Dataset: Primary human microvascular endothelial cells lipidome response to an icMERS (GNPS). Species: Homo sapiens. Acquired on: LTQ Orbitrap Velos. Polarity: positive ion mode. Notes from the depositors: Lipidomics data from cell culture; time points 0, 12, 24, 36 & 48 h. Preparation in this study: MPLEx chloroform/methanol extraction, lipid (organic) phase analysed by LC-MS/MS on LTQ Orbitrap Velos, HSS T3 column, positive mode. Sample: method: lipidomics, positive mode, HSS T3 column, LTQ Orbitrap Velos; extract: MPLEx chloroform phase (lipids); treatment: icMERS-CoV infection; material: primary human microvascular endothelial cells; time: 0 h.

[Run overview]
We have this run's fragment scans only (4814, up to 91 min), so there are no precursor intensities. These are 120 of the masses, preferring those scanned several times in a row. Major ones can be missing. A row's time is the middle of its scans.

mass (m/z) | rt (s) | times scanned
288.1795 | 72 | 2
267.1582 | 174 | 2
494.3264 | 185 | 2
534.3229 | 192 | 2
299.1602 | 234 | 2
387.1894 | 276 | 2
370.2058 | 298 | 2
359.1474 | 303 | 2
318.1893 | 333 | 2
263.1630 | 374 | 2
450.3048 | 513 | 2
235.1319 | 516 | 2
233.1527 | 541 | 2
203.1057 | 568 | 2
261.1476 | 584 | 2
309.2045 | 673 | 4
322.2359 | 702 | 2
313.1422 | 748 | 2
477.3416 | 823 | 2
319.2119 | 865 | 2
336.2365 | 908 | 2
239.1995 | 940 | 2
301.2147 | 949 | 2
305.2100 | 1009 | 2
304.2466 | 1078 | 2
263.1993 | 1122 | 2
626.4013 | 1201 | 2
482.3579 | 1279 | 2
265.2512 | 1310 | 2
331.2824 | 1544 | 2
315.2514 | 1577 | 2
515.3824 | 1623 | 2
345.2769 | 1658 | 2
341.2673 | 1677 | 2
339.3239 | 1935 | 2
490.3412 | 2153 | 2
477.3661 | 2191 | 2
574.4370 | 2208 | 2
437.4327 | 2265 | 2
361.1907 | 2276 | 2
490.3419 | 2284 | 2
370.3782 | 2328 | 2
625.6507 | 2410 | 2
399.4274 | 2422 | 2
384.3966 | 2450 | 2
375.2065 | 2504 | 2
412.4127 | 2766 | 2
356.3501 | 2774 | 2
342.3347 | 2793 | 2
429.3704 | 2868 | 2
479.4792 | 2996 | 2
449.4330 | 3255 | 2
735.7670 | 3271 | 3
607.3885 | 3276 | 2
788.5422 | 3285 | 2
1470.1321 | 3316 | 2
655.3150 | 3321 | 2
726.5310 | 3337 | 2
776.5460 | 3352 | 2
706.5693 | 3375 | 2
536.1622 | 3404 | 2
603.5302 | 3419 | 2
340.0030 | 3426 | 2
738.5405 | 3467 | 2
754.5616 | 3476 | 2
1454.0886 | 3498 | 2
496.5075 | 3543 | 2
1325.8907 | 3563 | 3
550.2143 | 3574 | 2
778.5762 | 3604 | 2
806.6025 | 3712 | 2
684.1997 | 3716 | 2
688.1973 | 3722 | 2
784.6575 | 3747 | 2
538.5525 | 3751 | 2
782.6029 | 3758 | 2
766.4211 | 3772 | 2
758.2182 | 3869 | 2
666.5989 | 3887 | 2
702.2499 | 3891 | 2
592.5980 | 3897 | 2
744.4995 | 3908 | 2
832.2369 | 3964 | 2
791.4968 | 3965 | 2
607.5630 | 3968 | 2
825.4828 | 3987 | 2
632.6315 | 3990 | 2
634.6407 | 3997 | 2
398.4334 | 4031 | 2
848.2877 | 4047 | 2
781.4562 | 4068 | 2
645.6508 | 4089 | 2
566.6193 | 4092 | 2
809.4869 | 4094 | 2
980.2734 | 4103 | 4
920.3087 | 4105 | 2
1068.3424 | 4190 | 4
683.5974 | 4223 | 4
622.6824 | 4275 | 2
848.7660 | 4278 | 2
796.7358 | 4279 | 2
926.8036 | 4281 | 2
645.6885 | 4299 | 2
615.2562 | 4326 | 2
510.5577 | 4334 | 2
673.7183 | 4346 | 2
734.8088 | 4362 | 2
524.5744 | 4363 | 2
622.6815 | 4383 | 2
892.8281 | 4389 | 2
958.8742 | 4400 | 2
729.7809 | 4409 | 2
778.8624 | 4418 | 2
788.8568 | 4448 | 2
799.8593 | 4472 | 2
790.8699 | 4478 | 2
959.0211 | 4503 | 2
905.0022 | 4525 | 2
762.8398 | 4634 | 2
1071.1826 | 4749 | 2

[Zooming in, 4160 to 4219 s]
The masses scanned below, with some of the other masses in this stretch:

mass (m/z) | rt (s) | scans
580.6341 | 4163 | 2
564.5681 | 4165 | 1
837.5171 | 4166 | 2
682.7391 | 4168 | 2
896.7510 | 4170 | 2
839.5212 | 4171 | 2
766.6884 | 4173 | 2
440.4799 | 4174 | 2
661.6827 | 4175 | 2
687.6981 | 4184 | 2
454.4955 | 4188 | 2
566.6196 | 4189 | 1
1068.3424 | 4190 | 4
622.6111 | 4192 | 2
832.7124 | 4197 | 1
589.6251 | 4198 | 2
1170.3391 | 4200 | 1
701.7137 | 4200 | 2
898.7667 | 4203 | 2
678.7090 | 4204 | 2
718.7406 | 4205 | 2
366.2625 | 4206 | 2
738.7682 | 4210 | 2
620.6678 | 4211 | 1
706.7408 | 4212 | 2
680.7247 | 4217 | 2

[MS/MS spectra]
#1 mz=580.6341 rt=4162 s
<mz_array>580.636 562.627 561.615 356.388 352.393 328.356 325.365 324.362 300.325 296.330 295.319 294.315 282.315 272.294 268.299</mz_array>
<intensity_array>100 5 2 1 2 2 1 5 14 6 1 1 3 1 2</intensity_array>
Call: C39H82NO+; most likely C39H81NO as [M+H]+. No structure assigned. (p = 0.74). Likely class: Organonitrogen compounds.
Annotated peaks: 268.299: C18H38N+; 272.294: C17H38NO+; 282.315: C19H40N+; 296.330: C20H42N+; 300.325: C19H42NO+; 324.362: C22H46N+; 328.356: C21H46NO+; 352.393: C24H50N+; 356.388: C23H50NO+; 562.627: C39H80N+ (H2O lost); 580.636: C39H82NO+ (precursor)

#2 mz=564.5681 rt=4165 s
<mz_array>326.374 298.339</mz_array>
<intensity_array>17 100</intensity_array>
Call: Tentative composition C37H74NO2+. Much of the strong signal is not assigned to this ion.

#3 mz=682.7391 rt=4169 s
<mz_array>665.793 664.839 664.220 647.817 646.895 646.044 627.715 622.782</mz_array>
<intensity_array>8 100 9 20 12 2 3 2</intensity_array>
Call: Reads as inorganic or metal-containing ion. (p = 0.65)

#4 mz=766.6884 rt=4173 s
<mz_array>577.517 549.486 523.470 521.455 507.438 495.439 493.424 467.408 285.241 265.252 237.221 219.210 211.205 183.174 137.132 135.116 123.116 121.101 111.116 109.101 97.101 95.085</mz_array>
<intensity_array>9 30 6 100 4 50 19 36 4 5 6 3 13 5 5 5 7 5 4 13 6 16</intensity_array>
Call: triacylglycerol; TG 44:1; C47H88O6; [M+NH4]+.
Annotated peaks: 95.085: C7H11+; 97.101: C7H13+; 109.101: C8H13+; 111.116: C8H15+; 121.101: C9H13+; 123.116: C9H15+; 135.116: C10H15+; 137.132: C10H17+; 183.174: C12H23O+; 211.205: C14H27O+; 237.221: C16H29O+; 265.252: C18H33O+; 285.241: C17H33O3+; 467.408: C29H55O4+; 493.424: C31H57O4+; 495.439: C31H59O4+; 521.455: C33H61O4+; 523.470: C33H63O4+; 549.486: C35H65O4+; 577.517: C37H69O4+ (C10H23NO2 lost)

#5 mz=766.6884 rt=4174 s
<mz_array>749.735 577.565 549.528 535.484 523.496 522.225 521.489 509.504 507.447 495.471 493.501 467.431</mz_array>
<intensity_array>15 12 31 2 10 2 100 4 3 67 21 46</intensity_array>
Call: Ion formula C47H92NO6+; adduct and structure open. A better scan would help confirm this.

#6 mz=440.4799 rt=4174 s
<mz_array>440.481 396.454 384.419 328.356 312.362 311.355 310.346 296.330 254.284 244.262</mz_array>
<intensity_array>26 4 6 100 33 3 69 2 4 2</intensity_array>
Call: Ion formula C29H62NO+; adduct and structure open. (p = 1.00).
Annotated peaks: 310.346: C21H44N+ (C8H18O lost); 312.362: C21H46N+ (C8H16O lost); 328.356: C21H46NO+ (C8H16 lost); 384.419: C25H54NO+ (C4H8 lost); 440.481: C29H62NO+ (precursor)

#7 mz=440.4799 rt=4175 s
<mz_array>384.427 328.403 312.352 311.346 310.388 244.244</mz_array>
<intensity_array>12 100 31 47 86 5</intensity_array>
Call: Ion formula C29H62NO+; adduct and structure open. A better scan would help confirm this. Much of the strong signal is not assigned to this ion.

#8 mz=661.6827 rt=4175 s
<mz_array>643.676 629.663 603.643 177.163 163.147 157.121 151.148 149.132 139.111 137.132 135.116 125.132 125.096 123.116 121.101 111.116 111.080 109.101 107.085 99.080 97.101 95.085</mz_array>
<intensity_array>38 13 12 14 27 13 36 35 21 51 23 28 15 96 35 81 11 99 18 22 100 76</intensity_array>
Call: Formula C45H88O2 ([M+H]+), rings plus double bonds: 2. No structure assigned.
Annotated peaks: 95.085: C7H11+; 97.101: C7H13+; 99.080: C6H11O+; 107.085: C8H11+; 109.101: C8H13+; 111.080: C7H11O+; 111.116: C8H15+; 121.101: C9H13+; 123.116: C9H15+; 125.096: C8H13O+; 125.132: C9H17+; 135.116: C10H15+; 137.132: C10H17+; 139.111: C9H15O+; 149.132: C11H17+; 151.148: C11H19+; 157.121: C9H17O2+; 163.147: C12H19+; 177.163: C13H21+; 603.643: C42H83O+ (C3H6O lost); 643.676: C45H87O+ (H2O lost)

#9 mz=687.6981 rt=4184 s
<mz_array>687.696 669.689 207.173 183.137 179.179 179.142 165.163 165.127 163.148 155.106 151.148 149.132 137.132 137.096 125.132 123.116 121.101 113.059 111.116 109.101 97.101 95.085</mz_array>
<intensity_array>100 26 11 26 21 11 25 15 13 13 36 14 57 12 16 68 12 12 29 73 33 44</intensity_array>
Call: Precursor ion composition C47H91O2+; no structure assigned.
Annotated peaks: 95.085: C7H11+; 97.101: C7H13+; 109.101: C8H13+; 111.116: C8H15+; 113.059: C6H9O2+; 121.101: C9H13+; 123.116: C9H15+; 125.132: C9H17+; 137.096: C9H13O+; 137.132: C10H17+; 149.132: C11H17+; 151.148: C11H19+; 155.106: C9H15O2+; 163.148: C12H19+; 165.127: C11H17O+; 165.163: C12H21+; 179.142: C12H19O+; 179.179: C13H23+; 183.137: C11H19O2+; 207.173: C14H23O+; 669.689: C47H89O+ (H2O lost); 687.696: C47H91O2+ (precursor)

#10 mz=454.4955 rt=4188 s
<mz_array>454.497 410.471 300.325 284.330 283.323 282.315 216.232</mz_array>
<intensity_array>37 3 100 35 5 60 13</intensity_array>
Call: C30H64NO+; most likely C30H64NO as [M]+. No structure assigned. (p = 0.78).
Annotated peaks: 216.232: C13H30NO+; 282.315: C19H40N+ (C11H24O lost); 284.330: C19H42N+ (C11H22O lost); 300.325: C19H42NO+ (C11H22 lost); 454.497: C30H64NO+ (precursor)

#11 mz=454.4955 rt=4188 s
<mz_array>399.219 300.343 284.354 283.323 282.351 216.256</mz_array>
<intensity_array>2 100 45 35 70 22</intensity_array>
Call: Ion formula C30H64NO+; adduct and structure open. A better scan would help confirm this. Much of the strong signal is not assigned to this ion.

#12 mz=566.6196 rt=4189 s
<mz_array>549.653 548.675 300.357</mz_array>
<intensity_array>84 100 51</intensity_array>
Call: Ion formula C38H80NO+; adduct and structure open. A better scan would help confirm this.

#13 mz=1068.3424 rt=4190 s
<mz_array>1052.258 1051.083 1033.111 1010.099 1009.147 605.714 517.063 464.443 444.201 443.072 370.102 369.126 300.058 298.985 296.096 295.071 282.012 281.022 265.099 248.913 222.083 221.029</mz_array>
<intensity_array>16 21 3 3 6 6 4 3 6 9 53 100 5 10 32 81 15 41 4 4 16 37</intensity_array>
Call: Reads as siloxane background ion. A better scan would help confirm this. (p = 0.93)

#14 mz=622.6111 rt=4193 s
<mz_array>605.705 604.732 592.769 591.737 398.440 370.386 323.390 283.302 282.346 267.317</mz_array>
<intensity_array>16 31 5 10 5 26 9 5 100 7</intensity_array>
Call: Tentative composition C40H80NO3+.

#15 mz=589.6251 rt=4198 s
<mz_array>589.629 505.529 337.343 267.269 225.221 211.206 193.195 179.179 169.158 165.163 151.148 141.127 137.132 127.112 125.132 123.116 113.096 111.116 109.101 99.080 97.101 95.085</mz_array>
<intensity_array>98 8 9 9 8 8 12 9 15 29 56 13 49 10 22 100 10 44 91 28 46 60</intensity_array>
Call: Tentative composition C41H81O+. (p = 0.52).
Annotated peaks: 95.085: C7H11+; 97.101: C7H13+; 99.080: C6H11O+; 109.101: C8H13+; 111.116: C8H15+; 113.096: C7H13O+; 123.116: C9H15+; 125.132: C9H17+; 127.112: C8H15O+; 137.132: C10H17+; 141.127: C9H17O+; 151.148: C11H19+; 165.163: C12H21+; 169.158: C11H21O+; 179.179: C13H23+; 193.195: C14H25+; 225.221: C15H29O+; 589.629: C41H81O+ (precursor)

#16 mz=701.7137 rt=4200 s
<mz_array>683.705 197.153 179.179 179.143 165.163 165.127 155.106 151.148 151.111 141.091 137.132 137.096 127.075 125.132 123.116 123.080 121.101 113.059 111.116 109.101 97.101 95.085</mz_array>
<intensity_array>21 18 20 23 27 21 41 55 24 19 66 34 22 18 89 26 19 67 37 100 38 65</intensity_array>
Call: Tentative composition C48H93O2+. A better scan would help confirm this. (p = 0.80).
Annotated peaks: 95.085: C7H11+; 97.101: C7H13+; 109.101: C8H13+; 111.116: C8H15+; 113.059: C6H9O2+; 121.101: C9H13+; 123.080: C8H11O+; 123.116: C9H15+; 125.132: C9H17+; 127.075: C7H11O2+; 137.096: C9H13O+; 137.132: C10H17+; 141.091: C8H13O2+; 151.111: C10H15O+; 151.148: C11H19+; 155.106: C9H15O2+; 165.127: C11H17O+; 165.163: C12H21+; 179.143: C12H19O+; 179.179: C13H23+; 197.153: C12H21O2+; 683.705: C48H91O+ (H2O lost)

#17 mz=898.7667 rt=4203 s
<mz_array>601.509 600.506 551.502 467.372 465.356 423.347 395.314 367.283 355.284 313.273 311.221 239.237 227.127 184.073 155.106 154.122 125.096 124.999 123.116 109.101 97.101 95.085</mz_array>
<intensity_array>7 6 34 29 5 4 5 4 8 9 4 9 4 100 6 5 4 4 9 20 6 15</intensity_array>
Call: By mass alone: 155.106 C9H15O2+, 154.122 C9H16NO+, 123.116 C9H15+, 109.101 C8H13+, 97.101 C7H13+, 95.085 C7H11+.

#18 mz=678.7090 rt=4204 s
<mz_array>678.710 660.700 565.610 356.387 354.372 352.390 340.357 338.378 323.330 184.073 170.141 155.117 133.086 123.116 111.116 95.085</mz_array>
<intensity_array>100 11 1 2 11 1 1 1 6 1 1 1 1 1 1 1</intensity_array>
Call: Ion formula C45H92NO2+; adduct and structure open. (p = 0.94).
Annotated peaks: 95.085: C7H11+; 111.116: C8H15+; 123.116: C9H15+; 323.330: C22H43O+; 338.378: C23H48N+; 340.357: C22H46NO+; 354.372: C23H48NO+; 356.387: C23H50NO+; 660.700: C45H90NO+ (H2O lost); 678.710: C45H92NO2+ (precursor)

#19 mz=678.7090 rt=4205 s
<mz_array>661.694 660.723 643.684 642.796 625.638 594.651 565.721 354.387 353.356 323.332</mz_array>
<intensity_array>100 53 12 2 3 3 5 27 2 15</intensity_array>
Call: Reads as inorganic or metal-containing ion. (p = 0.65)

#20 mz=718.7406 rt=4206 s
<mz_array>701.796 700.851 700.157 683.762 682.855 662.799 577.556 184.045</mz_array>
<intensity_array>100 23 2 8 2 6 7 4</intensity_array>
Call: Tentative composition C48H96NO2+. A better scan would help confirm this. Much of the strong signal is not assigned to this ion.

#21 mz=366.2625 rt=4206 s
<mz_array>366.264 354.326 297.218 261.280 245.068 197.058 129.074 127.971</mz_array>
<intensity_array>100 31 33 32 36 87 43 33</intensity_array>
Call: Tentative composition C21H36NO4+. A better scan would help confirm this.

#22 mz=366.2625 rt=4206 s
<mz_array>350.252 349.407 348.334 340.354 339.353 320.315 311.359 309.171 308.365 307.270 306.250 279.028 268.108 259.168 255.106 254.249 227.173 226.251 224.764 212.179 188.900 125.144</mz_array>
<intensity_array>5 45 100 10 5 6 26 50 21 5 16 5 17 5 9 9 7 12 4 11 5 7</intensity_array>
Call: Tentative composition C21H36NO4+. A better scan would help confirm this.

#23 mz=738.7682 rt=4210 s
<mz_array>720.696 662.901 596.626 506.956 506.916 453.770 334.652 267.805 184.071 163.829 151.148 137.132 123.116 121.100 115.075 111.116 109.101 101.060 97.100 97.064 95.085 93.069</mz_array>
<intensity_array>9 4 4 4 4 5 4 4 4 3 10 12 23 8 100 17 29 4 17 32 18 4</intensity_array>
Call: Formula candidates: C48H100NO3+, score 0.53. Assuming C48H100NO3+: assigned ions: 151.148 C11H19+, 137.132 C10H17+, 123.116 C9H15+, 121.100 C9H13+, 115.075 C6H11O2+, 111.116 C8H15+, 109.101 C8H13+, 101.060 C5H9O2+, 97.100 C7H13+, 97.064 C6H9O+, 95.085 C7H11+, 93.069 C7H9+.

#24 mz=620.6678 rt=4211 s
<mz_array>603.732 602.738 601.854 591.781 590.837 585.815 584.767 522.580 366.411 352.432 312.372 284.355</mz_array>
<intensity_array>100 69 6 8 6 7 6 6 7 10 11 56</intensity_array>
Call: Reads as inorganic or metal-containing ion. (p = 0.65)

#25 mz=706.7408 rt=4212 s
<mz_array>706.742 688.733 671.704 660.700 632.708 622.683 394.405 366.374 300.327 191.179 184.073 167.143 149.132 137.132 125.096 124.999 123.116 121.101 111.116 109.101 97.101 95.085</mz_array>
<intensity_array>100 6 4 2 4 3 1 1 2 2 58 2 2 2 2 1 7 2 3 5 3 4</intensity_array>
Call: By mass alone: 123.116 C9H15+, 109.101 C8H13+, 95.085 C7H11+.

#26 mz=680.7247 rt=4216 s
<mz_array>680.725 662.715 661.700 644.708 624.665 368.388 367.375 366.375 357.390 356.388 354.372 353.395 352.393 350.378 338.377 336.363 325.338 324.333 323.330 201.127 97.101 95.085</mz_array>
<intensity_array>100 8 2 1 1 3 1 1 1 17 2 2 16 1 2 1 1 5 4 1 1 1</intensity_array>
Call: Losses from the precursor: H2O to 662.715. By mass alone: 97.101 C7H13+, 95.085 C7H11+.

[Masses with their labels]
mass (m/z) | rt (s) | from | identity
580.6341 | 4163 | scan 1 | probably C39H81NO [M+H]+
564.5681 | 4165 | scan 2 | tentatively C37H74NO2+ (the spectrum may be mixed)
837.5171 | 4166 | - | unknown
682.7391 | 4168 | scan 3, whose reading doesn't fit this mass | unknown
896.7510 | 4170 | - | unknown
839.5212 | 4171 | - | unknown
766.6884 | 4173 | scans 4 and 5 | TG 44:1, C47H88O6 [M+NH4]+
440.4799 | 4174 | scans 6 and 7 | C29H62NO+
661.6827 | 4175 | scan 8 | probably C45H88O2 [M+H]+
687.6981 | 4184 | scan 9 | C47H91O2+
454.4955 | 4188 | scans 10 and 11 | probably C30H64NO [M]+
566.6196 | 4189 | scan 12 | probably C38H80NO+
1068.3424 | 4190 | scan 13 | probably a siloxane background ion
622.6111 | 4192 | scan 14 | tentatively C40H80NO3+
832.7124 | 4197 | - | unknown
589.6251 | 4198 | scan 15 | tentatively C41H81O+
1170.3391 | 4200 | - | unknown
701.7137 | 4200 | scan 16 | tentatively C48H93O2+
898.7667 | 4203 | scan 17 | unknown
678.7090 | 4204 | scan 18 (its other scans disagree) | C45H92NO2+
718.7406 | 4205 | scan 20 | tentatively C48H96NO2+ (the spectrum may be mixed)
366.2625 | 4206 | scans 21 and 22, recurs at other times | tentatively C21H36NO4+ (perhaps background, or a peak's tail)
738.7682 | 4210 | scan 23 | unknown
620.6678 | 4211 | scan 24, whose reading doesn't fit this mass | unknown
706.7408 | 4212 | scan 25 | unknown
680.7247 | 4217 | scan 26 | unknown